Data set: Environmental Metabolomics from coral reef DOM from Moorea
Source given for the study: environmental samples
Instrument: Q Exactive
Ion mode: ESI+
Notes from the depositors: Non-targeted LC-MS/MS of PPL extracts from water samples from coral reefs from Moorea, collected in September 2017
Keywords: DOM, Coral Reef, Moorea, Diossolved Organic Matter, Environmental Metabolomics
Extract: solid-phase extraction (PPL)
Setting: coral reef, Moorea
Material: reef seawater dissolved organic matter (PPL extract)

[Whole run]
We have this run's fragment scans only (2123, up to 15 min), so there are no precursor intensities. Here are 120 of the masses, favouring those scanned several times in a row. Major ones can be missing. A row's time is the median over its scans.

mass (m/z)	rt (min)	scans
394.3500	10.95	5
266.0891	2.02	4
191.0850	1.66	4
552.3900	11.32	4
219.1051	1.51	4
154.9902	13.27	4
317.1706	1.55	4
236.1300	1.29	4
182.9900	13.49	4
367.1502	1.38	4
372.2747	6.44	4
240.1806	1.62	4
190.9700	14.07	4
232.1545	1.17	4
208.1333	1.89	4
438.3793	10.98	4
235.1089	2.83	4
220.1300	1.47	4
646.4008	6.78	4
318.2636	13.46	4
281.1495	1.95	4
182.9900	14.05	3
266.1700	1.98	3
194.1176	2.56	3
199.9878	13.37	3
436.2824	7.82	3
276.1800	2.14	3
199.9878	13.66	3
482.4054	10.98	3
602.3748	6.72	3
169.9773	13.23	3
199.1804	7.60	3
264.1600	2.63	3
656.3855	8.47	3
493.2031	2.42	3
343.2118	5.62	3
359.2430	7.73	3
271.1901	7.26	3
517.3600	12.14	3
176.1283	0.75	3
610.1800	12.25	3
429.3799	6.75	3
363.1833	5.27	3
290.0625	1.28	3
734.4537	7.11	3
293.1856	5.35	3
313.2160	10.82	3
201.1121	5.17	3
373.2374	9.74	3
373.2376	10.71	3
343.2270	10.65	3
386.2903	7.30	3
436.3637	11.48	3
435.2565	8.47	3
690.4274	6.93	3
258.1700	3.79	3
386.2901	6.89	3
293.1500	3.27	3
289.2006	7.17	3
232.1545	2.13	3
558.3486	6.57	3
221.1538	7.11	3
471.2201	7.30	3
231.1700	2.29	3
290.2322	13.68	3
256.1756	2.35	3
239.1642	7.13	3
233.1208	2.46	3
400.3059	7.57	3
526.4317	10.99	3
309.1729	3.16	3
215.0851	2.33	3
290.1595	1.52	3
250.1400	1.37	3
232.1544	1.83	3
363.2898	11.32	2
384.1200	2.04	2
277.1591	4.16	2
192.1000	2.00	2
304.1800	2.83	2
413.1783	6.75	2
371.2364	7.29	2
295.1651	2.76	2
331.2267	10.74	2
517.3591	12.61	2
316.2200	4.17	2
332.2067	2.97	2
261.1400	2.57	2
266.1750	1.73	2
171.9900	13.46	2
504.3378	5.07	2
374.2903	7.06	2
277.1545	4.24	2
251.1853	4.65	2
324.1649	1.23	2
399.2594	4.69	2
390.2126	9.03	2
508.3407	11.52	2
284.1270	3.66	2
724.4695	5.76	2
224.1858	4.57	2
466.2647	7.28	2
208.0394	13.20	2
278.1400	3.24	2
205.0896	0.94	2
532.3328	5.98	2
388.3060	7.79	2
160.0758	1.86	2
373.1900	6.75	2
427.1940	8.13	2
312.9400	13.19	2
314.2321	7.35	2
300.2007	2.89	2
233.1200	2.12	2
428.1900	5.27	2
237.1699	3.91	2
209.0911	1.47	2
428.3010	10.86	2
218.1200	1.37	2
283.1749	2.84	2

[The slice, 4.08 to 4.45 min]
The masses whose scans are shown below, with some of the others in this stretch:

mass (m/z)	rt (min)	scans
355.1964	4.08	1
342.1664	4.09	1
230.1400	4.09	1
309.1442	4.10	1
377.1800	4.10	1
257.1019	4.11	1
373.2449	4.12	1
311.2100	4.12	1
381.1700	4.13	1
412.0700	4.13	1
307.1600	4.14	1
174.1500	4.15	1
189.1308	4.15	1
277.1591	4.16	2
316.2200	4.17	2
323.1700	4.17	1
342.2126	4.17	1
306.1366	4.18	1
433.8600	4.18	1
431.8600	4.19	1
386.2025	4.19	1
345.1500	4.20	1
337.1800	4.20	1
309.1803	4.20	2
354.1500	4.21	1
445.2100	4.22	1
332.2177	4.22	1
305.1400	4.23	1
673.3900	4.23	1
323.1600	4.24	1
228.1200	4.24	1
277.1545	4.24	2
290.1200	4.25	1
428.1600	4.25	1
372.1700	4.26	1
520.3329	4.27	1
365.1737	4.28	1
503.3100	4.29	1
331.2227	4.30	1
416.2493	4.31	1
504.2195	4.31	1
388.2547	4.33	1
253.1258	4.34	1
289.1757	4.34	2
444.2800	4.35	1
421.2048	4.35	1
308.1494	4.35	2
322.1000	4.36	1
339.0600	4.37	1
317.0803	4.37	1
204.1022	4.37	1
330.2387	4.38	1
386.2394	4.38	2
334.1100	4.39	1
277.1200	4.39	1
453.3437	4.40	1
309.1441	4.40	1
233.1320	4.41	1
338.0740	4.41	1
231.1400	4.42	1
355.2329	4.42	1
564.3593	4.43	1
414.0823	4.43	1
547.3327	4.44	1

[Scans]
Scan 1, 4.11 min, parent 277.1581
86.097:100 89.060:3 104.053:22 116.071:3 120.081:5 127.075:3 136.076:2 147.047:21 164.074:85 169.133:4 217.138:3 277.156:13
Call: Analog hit: Leu-met | CSCCC(NC(=O)C(N)CC(C)C)C(=O)O | [M+H]+ | delta +14.0157 | +CH2. Ion C12H25N2O3S+, neutral C12H24N2O3S. Reads as one more CH2 (methylated form or homolog). Treat the relationship as a lead only.
Fragment ions:
  86.097 C5H12N+
  104.053 C4H10NS+
  116.071 C5H10NO2+
  120.081 C8H10N+
  136.076 C8H10NO+
  147.047 C6H11O2S+
  164.074 C6H14NO2S+
  169.133 C9H17N2O+
  277.156 C12H25N2O3S+ (precursor)

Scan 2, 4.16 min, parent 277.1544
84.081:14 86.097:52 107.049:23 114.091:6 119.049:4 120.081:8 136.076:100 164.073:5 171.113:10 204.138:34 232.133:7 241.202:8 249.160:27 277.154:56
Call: Tentative: Cyclo(Tyr-Leu) (C15H20N2O3, [M+H]+), CC(C)CC1NC(=O)C(Cc2ccc(O)cc2)NC1=O, or a close isomer.
Fragment ions:
  84.081 C5H10N+
  86.097 C5H12N+
  107.049 C7H7O+
  114.091 C6H12NO+
  119.049 C8H7O+
  136.076 C8H10NO+
  171.113 C8H15N2O2+
  204.138 C13H18NO+
  232.133 C14H18NO2+
  249.160 C14H21N2O2+
  277.154 C15H21N2O3+ (precursor)

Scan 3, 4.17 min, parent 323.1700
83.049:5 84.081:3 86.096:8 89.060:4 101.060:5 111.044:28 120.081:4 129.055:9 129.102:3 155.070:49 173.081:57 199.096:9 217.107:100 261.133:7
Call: Ion formula C14H27O8+; adduct and structure open.
Fragment ions:
  83.049 C5H7O+
  89.060 C4H9O2+
  101.060 C5H9O2+
  111.044 C6H7O2+
  129.055 C6H9O3+
  155.070 C8H11O3+
  173.081 C8H13O4+
  217.107 C10H17O5+
  261.133 C12H21O6+

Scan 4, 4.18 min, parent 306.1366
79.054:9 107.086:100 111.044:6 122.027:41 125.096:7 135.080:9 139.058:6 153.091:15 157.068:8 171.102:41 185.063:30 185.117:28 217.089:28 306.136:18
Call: Ion C13H24NO5S+, likely [M+H]+ of C13H23NO5S; structure open.
Fragment ions:
  79.054 C6H7+
  107.086 C8H11+
  111.044 C6H7O2+
  122.027 C3H8NO2S+
  125.096 C8H13O+
  135.080 C9H11O+
  139.058 C8H11S+
  153.091 C9H13O2+
  157.068 C8H13OS+
  171.102 C9H15O3+
  185.063 C9H13O2S+
  185.117 C10H17O3+
  217.089 C10H17O3S+
  306.136 C13H24NO5S+ (precursor)

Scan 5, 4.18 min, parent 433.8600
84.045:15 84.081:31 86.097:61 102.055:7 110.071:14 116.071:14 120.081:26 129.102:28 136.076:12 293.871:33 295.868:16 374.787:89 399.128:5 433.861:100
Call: Mass differences fit C3H9N to 374.787. Low-mass fragments fit 136.076 C8H10NO+, 129.102 C6H13N2O+, 120.081 C8H10N+, 116.071 C5H10NO2+, 110.071 C5H8N3+, 102.055 C4H8NO2+, 86.097 C5H12N+, 84.081 C5H10N+, 84.045 C4H6NO+. No formula scored well. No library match.

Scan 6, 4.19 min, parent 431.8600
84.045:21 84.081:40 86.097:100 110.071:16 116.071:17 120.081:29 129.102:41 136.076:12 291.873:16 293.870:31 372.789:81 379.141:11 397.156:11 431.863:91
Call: Low-mass fragments fit 136.076 C8H10NO+, 129.102 C6H13N2O+, 120.081 C8H10N+, 116.071 C5H10NO2+, 110.071 C5H8N3+, 86.097 C5H12N+, 84.081 C5H10N+, 84.045 C4H6NO+. No formula scored well. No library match.

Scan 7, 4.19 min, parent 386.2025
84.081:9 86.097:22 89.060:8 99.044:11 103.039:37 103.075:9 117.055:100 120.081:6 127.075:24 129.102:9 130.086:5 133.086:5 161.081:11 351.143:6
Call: Best ion formula, uncertain: C15H32NO10+.
Fragment ions:
  89.060 C4H9O2+
  99.044 C5H7O2+
  103.039 C4H7O3+
  103.075 C5H11O2+
  117.055 C5H9O3+
  127.075 C7H11O2+
  133.086 C6H13O3+
  161.081 C7H13O4+

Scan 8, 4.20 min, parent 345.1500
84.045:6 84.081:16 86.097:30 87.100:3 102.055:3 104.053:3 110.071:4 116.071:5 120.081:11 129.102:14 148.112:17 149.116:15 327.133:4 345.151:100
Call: Low-mass fragments fit 129.102 C6H13N2O+, 120.081 C8H10N+, 116.071 C5H10NO2+, 110.071 C5H8N3+, 102.055 C4H8NO2+, 86.097 C5H12N+, 84.081 C5H10N+, 84.045 C4H6NO+. No formula scored well. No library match.

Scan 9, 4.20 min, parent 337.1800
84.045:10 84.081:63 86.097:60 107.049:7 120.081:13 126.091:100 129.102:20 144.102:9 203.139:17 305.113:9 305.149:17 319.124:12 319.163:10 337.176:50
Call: Low-mass fragments fit 144.102 C7H14NO2+, 129.102 C6H13N2O+, 126.091 C7H12NO+, 120.081 C8H10N+, 107.049 C7H7O+, 86.097 C5H12N+, 84.081 C5H10N+, 84.045 C4H6NO+. Formula candidates: C14H29N2O5S+ 0.33. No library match.

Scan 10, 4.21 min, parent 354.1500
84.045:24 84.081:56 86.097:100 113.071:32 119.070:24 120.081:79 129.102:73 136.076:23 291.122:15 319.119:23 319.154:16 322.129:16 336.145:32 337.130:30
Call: Low-mass fragments fit 136.076 C8H10NO+, 129.102 C6H13N2O+, 120.081 C8H10N+, 119.070 C5H11O3+, 113.071 C5H9N2O+, 86.097 C5H12N+, 84.081 C5H10N+, 84.045 C4H6NO+. No formula scored well. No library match.

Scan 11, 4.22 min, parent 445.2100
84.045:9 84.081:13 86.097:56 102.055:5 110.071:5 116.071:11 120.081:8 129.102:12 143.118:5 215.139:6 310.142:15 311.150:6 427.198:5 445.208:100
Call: Low-mass fragments fit 143.118 C7H15N2O+, 129.102 C6H13N2O+, 120.081 C8H10N+, 116.071 C5H10NO2+, 110.071 C5H8N3+, 102.055 C4H8NO2+, 86.097 C5H12N+, 84.081 C5H10N+, 84.045 C4H6NO+. Formula candidates: C21H34ClN2O6+ 0.16; C25H30N2NaO4+ 0.10. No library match.

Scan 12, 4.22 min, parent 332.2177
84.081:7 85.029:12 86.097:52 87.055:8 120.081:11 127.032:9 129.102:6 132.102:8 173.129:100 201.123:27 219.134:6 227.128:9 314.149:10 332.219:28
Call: Ion C15H30N3O5+, likely [M+H]+ of C15H29N3O5; structure open. Class: Carboxylic acids and derivatives.
Fragment ions:
  84.081 C5H10N+
  85.029 C4H5O2+
  86.097 C5H12N+
  87.055 C3H7N2O+
  120.081 C8H10N+
  129.102 C6H13N2O+
  132.102 C6H14NO2+
  173.129 C8H17N2O2+
  201.123 C9H17N2O3+
  219.134 C9H19N2O4+
  227.128 C12H19O4+
  332.219 C15H30N3O5+ (precursor)
Chance of each structure for C15H29N3O5 [M+H]+:
  Ser-Leu-Leu, CC(C)CC(NC(=O)C(CC(C)C)NC(=O)C(N)CO)C(=O)O 0.23
  Ser-Leu-Ile, CCC(C)C(NC(=O)C(CC(C)C)NC(=O)C(N)CO)C(=O)O 0.09
  Ser-Ile-Leu, CCC(C)C(NC(=O)C(N)CO)C(=O)NC(CC(C)C)C(=O)O 0.07
  Ser-Ile-Ile, CCC(C)C(NC(=O)C(NC(=O)C(N)CO)C(C)CC)C(=O)O 0.05
  something else 0.56

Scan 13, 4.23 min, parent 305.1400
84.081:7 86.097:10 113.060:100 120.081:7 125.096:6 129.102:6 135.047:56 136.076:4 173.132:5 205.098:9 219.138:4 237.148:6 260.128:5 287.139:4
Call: Low-mass fragments fit 173.132 C13H17+, 125.096 C8H13O+, 120.081 C8H10N+, 113.060 C6H9O2+, 86.097 C5H12N+, 84.081 C5H10N+. No formula scored well. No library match.

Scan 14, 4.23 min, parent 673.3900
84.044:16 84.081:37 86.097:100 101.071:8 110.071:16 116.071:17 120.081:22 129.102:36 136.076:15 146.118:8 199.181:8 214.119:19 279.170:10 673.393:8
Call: Low-mass fragments fit 146.118 C7H16NO2+, 136.076 C8H10NO+, 129.102 C6H13N2O+, 120.081 C8H10N+, 116.071 C5H10NO2+, 110.071 C5H8N3+, 101.071 C4H9N2O+, 86.097 C5H12N+, 84.081 C5H10N+, 84.044 C4H6NO+. No formula scored well. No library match.

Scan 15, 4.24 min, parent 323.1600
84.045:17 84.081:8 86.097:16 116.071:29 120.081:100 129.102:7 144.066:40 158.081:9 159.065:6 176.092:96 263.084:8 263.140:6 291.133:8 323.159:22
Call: [M+H]+ of C16H22N2O5; probably COC(=O)CCC(NC(=O)C(N)Cc1ccccc1)C(=O)OC or a near isomer. Class: Carboxylic acids and derivatives.
Fragment ions:
  84.045 C4H6NO+
  84.081 C5H10N+
  86.097 C5H12N+
  116.071 C5H10NO2+
  120.081 C8H10N+
  129.102 C6H13N2O+
  144.066 C6H10NO3+
  158.081 C7H12NO3+
  159.065 C7H11O4+
  176.092 C7H14NO4+
  263.140 C14H19N2O3+
  291.133 C15H19N2O4+
  323.159 C16H23N2O5+ (precursor)

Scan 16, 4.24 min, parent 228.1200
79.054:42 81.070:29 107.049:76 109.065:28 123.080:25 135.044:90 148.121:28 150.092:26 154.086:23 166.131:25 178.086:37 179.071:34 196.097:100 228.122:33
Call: Low-mass fragments fit 154.086 C8H12NO2+. No formula scored well. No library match.

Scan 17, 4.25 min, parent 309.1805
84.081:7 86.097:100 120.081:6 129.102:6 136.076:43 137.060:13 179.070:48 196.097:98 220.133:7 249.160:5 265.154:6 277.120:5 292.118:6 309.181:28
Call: Level 3: related to the [M+H]+ ion of Ile-Tyr, CCC(C)C(N)C(=O)NC(Cc1ccc(O)cc1)C(=O)O, with +CH2 (+14.0157 Da). So [M+H]+ of C16H24N2O4. The link is tentative.
Fragment ions:
  84.081 C5H10N+
  86.097 C5H12N+
  120.081 C8H10N+
  129.102 C6H13N2O+
  136.076 C8H10NO+
  137.060 C8H9O2+
  179.070 C10H11O3+
  196.097 C10H14NO3+
  249.160 C14H21N2O2+
  309.181 C16H25N2O4+ (precursor)

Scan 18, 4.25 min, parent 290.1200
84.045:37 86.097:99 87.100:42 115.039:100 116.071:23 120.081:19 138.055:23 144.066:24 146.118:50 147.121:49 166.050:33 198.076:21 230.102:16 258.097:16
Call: Low-mass fragments fit 146.118 C7H16NO2+, 138.055 C7H8NO2+, 120.081 C8H10N+, 116.071 C5H10NO2+, 86.097 C5H12N+, 84.045 C4H6NO+. No formula scored well. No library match.

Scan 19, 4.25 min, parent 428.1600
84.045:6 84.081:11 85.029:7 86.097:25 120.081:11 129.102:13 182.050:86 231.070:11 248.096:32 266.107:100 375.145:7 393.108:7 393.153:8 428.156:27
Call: Ion C17H26N5O6S+, likely [M+H]+ of C17H25N5O6S; structure open. Class: Fatty Acyls.
Fragment ions:
  84.045 C4H6NO+
  84.081 C5H10N+
  85.029 C4H5O2+
  86.097 C5H12N+
  120.081 C8H10N+
  129.102 C6H13N2O+
  182.050 C6H8N5S+
  231.070 C11H11N4S+
  248.096 C11H14N5S+
  266.107 C11H16N5OS+
  428.156 C17H26N5O6S+ (precursor)
Chance of each structure for C17H25N5O6S [M+H]+:
  CSc1nc(NCC=C(C)COC2OC(CO)C(O)C(O)C2O)c2[nH]cnc2n1 (in silico) 0.17
  something else 0.83

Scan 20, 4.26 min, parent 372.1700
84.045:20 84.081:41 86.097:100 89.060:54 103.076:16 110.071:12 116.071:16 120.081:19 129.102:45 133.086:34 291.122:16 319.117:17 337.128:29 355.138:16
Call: Likely calcium adduct ion: CaC16H30NO6+. This scan alone may not settle the call.

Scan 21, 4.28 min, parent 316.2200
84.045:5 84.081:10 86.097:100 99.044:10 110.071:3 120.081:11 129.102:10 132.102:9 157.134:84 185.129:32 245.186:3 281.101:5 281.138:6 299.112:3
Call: Low-mass fragments fit 132.102 C6H14NO2+, 99.044 C5H7O2+, 86.097 C5H12N+, 84.081 C5H10N+. No formula scored well. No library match.

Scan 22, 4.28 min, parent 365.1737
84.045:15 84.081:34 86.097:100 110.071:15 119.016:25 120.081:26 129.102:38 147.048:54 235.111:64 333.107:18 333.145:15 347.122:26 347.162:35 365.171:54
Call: Formula candidates: C15H29N2O6S+ 0.53. The first would be C15H28N2O6S as [M+H]+. Under C15H29N2O6S+: assigned product ions: 235.111 C9H19N2O3S+, 147.048 C6H11O2S+, 129.102 C6H13N2O+, 120.081 C8H10N+, 119.016 C4H7O2S+, 86.097 C5H12N+, 84.081 C5H10N+, 84.045 C4H6NO+. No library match.

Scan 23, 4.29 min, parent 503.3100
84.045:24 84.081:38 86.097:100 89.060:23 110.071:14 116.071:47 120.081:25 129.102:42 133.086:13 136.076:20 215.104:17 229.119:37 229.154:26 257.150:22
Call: Low-mass fragments fit 136.076 C8H10NO+, 133.086 C6H13O3+, 129.102 C6H13N2O+, 120.081 C8H10N+, 116.071 C5H10NO2+, 110.071 C5H8N3+, 89.060 C4H9O2+, 86.097 C5H12N+, 84.081 C5H10N+, 84.045 C4H6NO+. No formula scored well. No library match.

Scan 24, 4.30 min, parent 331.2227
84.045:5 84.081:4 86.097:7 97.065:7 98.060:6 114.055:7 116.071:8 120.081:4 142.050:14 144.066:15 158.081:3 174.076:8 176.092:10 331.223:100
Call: Low-mass fragments fit 174.076 C7H12NO4+, 158.081 C7H12NO3+, 144.066 C6H10NO3+, 142.050 C6H8NO3+, 120.081 C8H10N+, 116.071 C5H10NO2+, 114.055 C5H8NO2+, 98.060 C5H8NO+, 97.065 C6H9O+, 86.097 C5H12N+, 84.081 C5H10N+, 84.045 C4H6NO+. No formula scored well. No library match.

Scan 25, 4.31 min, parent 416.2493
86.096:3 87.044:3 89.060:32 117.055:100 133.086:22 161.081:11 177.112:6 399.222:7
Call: Tentatively COC(=O)COCCOCCOCCOCCOCCOCCOCCO or a related isomer (C17H34O10, [M+NH4]+). Class: Carboxylic acids and derivatives.
Fragment ions:
  89.060 C4H9O2+
  117.055 C5H9O3+
  133.086 C6H13O3+
  161.081 C7H13O4+
  177.112 C8H17O4+
  399.222 C17H35O10+
Chance of each structure for C17H34O10 [M+NH4]+:
  COC(=O)COCCOCCOCCOCCOCCOCCOCCO 0.38
  something else 0.62

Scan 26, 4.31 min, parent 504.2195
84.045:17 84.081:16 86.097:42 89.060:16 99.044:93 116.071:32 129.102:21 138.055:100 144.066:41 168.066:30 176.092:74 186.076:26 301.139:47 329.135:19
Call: Ion formula C21H34N3O11+; adduct and structure open.
Fragment ions:
  84.045 C4H6NO+
  84.081 C5H10N+
  86.097 C5H12N+
  89.060 C4H9O2+
  99.044 C5H7O2+
  116.071 C5H10NO2+
  129.102 C6H13N2O+
  138.055 C7H8NO2+
  144.066 C6H10NO3+
  168.066 C8H10NO3+
  176.092 C7H14NO4+
  186.076 C8H12NO4+
  301.139 C13H21N2O6+
  329.135 C14H21N2O7+

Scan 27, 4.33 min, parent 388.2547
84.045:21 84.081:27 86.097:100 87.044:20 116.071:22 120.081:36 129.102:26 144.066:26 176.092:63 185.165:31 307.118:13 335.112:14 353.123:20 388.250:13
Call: Ion formula C16H38NO9+; adduct and structure open. This scan alone may not settle the call.
Fragment ions:
  87.044 C4H7O2+
  176.092 C7H14NO4+
  388.250 C16H38NO9+ (precursor)

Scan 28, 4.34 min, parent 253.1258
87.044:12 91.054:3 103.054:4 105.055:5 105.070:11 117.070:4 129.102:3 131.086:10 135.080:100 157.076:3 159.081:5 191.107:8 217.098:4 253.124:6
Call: Best ion formula, uncertain: C14H21O2S+.
Fragment ions:
  87.044 C4H7O2+
  105.070 C8H9+
  117.070 C9H9+
  131.086 C10H11+
  135.080 C9H11O+
  159.081 C11H11O+
  191.107 C12H15O2+
  253.124 C14H21O2S+ (precursor)

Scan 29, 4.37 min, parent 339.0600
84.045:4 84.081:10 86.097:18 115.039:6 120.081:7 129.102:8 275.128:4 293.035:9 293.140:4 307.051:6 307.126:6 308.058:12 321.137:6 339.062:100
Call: Low-mass fragments fit 129.102 C6H13N2O+, 120.081 C8H10N+, 115.039 C5H7O3+, 86.097 C5H12N+, 84.081 C5H10N+, 84.045 C4H6NO+. No formula scored well. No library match.

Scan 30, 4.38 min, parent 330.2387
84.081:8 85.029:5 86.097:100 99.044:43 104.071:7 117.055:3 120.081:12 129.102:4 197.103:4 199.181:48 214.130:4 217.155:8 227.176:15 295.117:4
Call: Ion C16H32N3O4+, likely [M+H]+ of C16H31N3O4; structure open.
Fragment ions:
  84.081 C5H10N+
  85.029 C4H5O2+
  86.097 C5H12N+
  99.044 C5H7O2+
  104.071 C4H10NO2+
  120.081 C8H10N+
  129.102 C6H13N2O+
  199.181 C11H23N2O+
  217.155 C10H21N2O3+
  227.176 C12H23N2O2+

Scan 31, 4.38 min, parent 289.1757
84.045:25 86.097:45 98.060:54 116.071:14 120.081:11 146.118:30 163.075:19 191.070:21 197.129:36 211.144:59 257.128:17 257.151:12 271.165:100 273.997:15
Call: Ion C13H25N2O5+, likely [M+H]+ of C13H24N2O5; structure open. Class: Carboxylic acids and derivatives.
Fragment ions:
  84.045 C4H6NO+
  86.097 C5H12N+
  98.060 C5H8NO+
  116.071 C5H10NO2+
  120.081 C8H10N+
  146.118 C7H16NO2+
  163.075 C10H11O2+
  197.129 C10H17N2O2+
  211.144 C11H19N2O2+
  257.151 C12H21N2O4+
  271.165 C13H23N2O4+
Chance of each structure for C13H24N2O5 [M+H]+:
  COC(=O)CCC(N)C(=O)NC(CC(C)C)C(=O)OC (in silico) 0.13
  something else 0.87

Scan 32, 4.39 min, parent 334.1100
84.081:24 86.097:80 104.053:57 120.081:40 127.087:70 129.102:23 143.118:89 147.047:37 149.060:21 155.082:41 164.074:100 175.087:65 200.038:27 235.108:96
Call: Low-mass fragments fit 129.102 C6H13N2O+, 127.087 C6H11N2O+, 120.081 C8H10N+, 86.097 C5H12N+, 84.081 C5H10N+. No formula scored well. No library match.

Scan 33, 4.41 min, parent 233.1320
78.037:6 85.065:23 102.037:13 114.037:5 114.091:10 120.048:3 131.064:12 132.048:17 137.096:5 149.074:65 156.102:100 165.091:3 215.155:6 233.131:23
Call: Ion C10H21N2O2S+, likely [M+H]+ of C10H20N2O2S; structure open. Class: Carboxylic acids and derivatives.
Fragment ions:
  78.037 C2H8NS+
  85.065 C5H9O+
  102.037 C4H8NS+
  114.037 C5H8NS+
  114.091 C6H12NO+
  131.064 C5H11N2S+
  132.048 C5H10NOS+
  137.096 C9H13O+
  149.074 C5H13N2OS+
  156.102 C8H14NO2+
  233.131 C10H21N2O2S+ (precursor)
Chance of each structure for C10H20N2O2S [M+H]+:
  CC(C)CC(=O)NCCC(=O)NCCS (in silico) 0.13
  something else 0.87

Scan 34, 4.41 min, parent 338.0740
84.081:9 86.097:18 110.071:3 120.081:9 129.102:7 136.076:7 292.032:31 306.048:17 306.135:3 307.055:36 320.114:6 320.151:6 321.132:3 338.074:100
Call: Mass differences fit CH4O to 306.048, C2H6O to 292.032. Low-mass fragments fit 136.076 C8H10NO+, 129.102 C6H13N2O+, 120.081 C8H10N+, 110.071 C5H8N3+, 86.097 C5H12N+, 84.081 C5H10N+. Formula candidates: C13H16N5O2S2+ 0.18; C10H17N3O8P+ 0.08. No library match.

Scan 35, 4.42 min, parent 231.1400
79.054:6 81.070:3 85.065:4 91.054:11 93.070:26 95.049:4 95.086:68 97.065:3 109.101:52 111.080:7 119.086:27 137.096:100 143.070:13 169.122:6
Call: Best ion formula, uncertain: C12H23O2S+.
Fragment ions:
  79.054 C6H7+
  85.065 C5H9O+
  91.054 C7H7+
  93.070 C7H9+
  95.086 C7H11+
  109.101 C8H13+
  111.080 C7H11O+
  119.086 C9H11+
  137.096 C9H13O+
  169.122 C10H17O2+

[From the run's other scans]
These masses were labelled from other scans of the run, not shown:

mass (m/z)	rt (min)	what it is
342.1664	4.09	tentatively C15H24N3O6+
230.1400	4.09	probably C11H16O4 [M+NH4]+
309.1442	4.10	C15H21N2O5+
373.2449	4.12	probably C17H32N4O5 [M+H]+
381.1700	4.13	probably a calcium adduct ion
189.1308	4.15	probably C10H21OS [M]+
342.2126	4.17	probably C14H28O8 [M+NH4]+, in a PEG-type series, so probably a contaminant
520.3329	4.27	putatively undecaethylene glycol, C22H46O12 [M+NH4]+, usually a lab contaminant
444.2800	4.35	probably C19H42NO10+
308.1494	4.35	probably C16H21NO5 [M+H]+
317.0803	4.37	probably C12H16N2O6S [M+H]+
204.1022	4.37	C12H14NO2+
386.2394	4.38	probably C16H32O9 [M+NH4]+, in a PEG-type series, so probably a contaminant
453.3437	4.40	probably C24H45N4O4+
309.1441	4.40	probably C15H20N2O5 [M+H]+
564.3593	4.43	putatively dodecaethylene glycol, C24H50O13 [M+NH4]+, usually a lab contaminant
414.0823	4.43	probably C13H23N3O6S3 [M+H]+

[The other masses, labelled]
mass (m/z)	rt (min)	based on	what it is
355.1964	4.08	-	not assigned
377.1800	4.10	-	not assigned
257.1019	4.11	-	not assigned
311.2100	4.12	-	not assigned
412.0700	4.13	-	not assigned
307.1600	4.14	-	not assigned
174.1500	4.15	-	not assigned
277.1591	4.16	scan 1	probably C12H24N2O3S [M+H]+
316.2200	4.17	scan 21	not assigned
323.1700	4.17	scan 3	C14H27O8+
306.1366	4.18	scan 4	probably C13H23NO5S [M+H]+
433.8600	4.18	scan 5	not assigned
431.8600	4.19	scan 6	not assigned
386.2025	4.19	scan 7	tentatively C15H32NO10+
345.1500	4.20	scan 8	not assigned
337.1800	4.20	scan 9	not assigned
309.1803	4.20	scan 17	probably C16H24N2O4 [M+H]+
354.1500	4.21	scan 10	not assigned
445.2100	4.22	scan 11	not assigned
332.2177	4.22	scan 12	probably C15H29N3O5 [M+H]+
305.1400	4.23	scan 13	not assigned
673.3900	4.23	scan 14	not assigned
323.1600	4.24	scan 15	likely COC(=O)CCC(NC(=O)C(N)Cc1ccccc1)C(=O)OC or an isomer, C16H22N2O5 [M+H]+
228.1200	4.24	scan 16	not assigned
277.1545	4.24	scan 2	tentatively Cyclo(Tyr-Leu) or an isomer, C15H20N2O3 [M+H]+
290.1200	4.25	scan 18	not assigned
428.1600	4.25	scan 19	probably C17H25N5O6S [M+H]+
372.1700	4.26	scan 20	probably a calcium adduct ion
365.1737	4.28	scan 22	not assigned
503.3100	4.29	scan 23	not assigned
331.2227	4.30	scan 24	not assigned
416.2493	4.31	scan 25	tentatively COC(=O)COCCOCCOCCOCCOCCOCCOCCO or an isomer, C17H34O10 [M+NH4]+, usually a lab contaminant
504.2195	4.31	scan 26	C21H34N3O11+
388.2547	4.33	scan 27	probably C16H38NO9+
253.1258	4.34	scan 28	tentatively C14H21O2S+
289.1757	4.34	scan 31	probably C13H24N2O5 [M+H]+
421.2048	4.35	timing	probably [M+Na]+ of the molecule that gives 416.2493 (tentatively COC(=O)COCCOCCOCCOCCOCCOCCOCCO or an isomer), usually a lab contaminant
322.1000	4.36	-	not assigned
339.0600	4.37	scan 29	not assigned
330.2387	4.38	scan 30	probably C16H31N3O4 [M+H]+
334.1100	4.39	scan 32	not assigned
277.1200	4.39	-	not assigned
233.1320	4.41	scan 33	probably C10H20N2O2S [M+H]+
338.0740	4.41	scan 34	not assigned
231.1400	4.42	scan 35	tentatively C12H23O2S+
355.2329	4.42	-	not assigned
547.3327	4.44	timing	probably [M+H]+ of the molecule that gives 564.3593 (putatively dodecaethylene glycol), usually a lab contaminant

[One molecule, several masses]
- At 4.31 min, 2 masses probably come from one molecule, tentatively COC(=O)COCCOCCOCCOCCOCCOCCOCCO or an isomer (C17H34O10), usually a lab contaminant: 416.2493 [M+NH4]+ and 421.2048 [M+Na]+.
- At 4.43 min, 2 masses probably come from one molecule, putatively dodecaethylene glycol (C24H50O13), usually a lab contaminant: 564.3593 [M+NH4]+ and 547.3327 [M+H]+.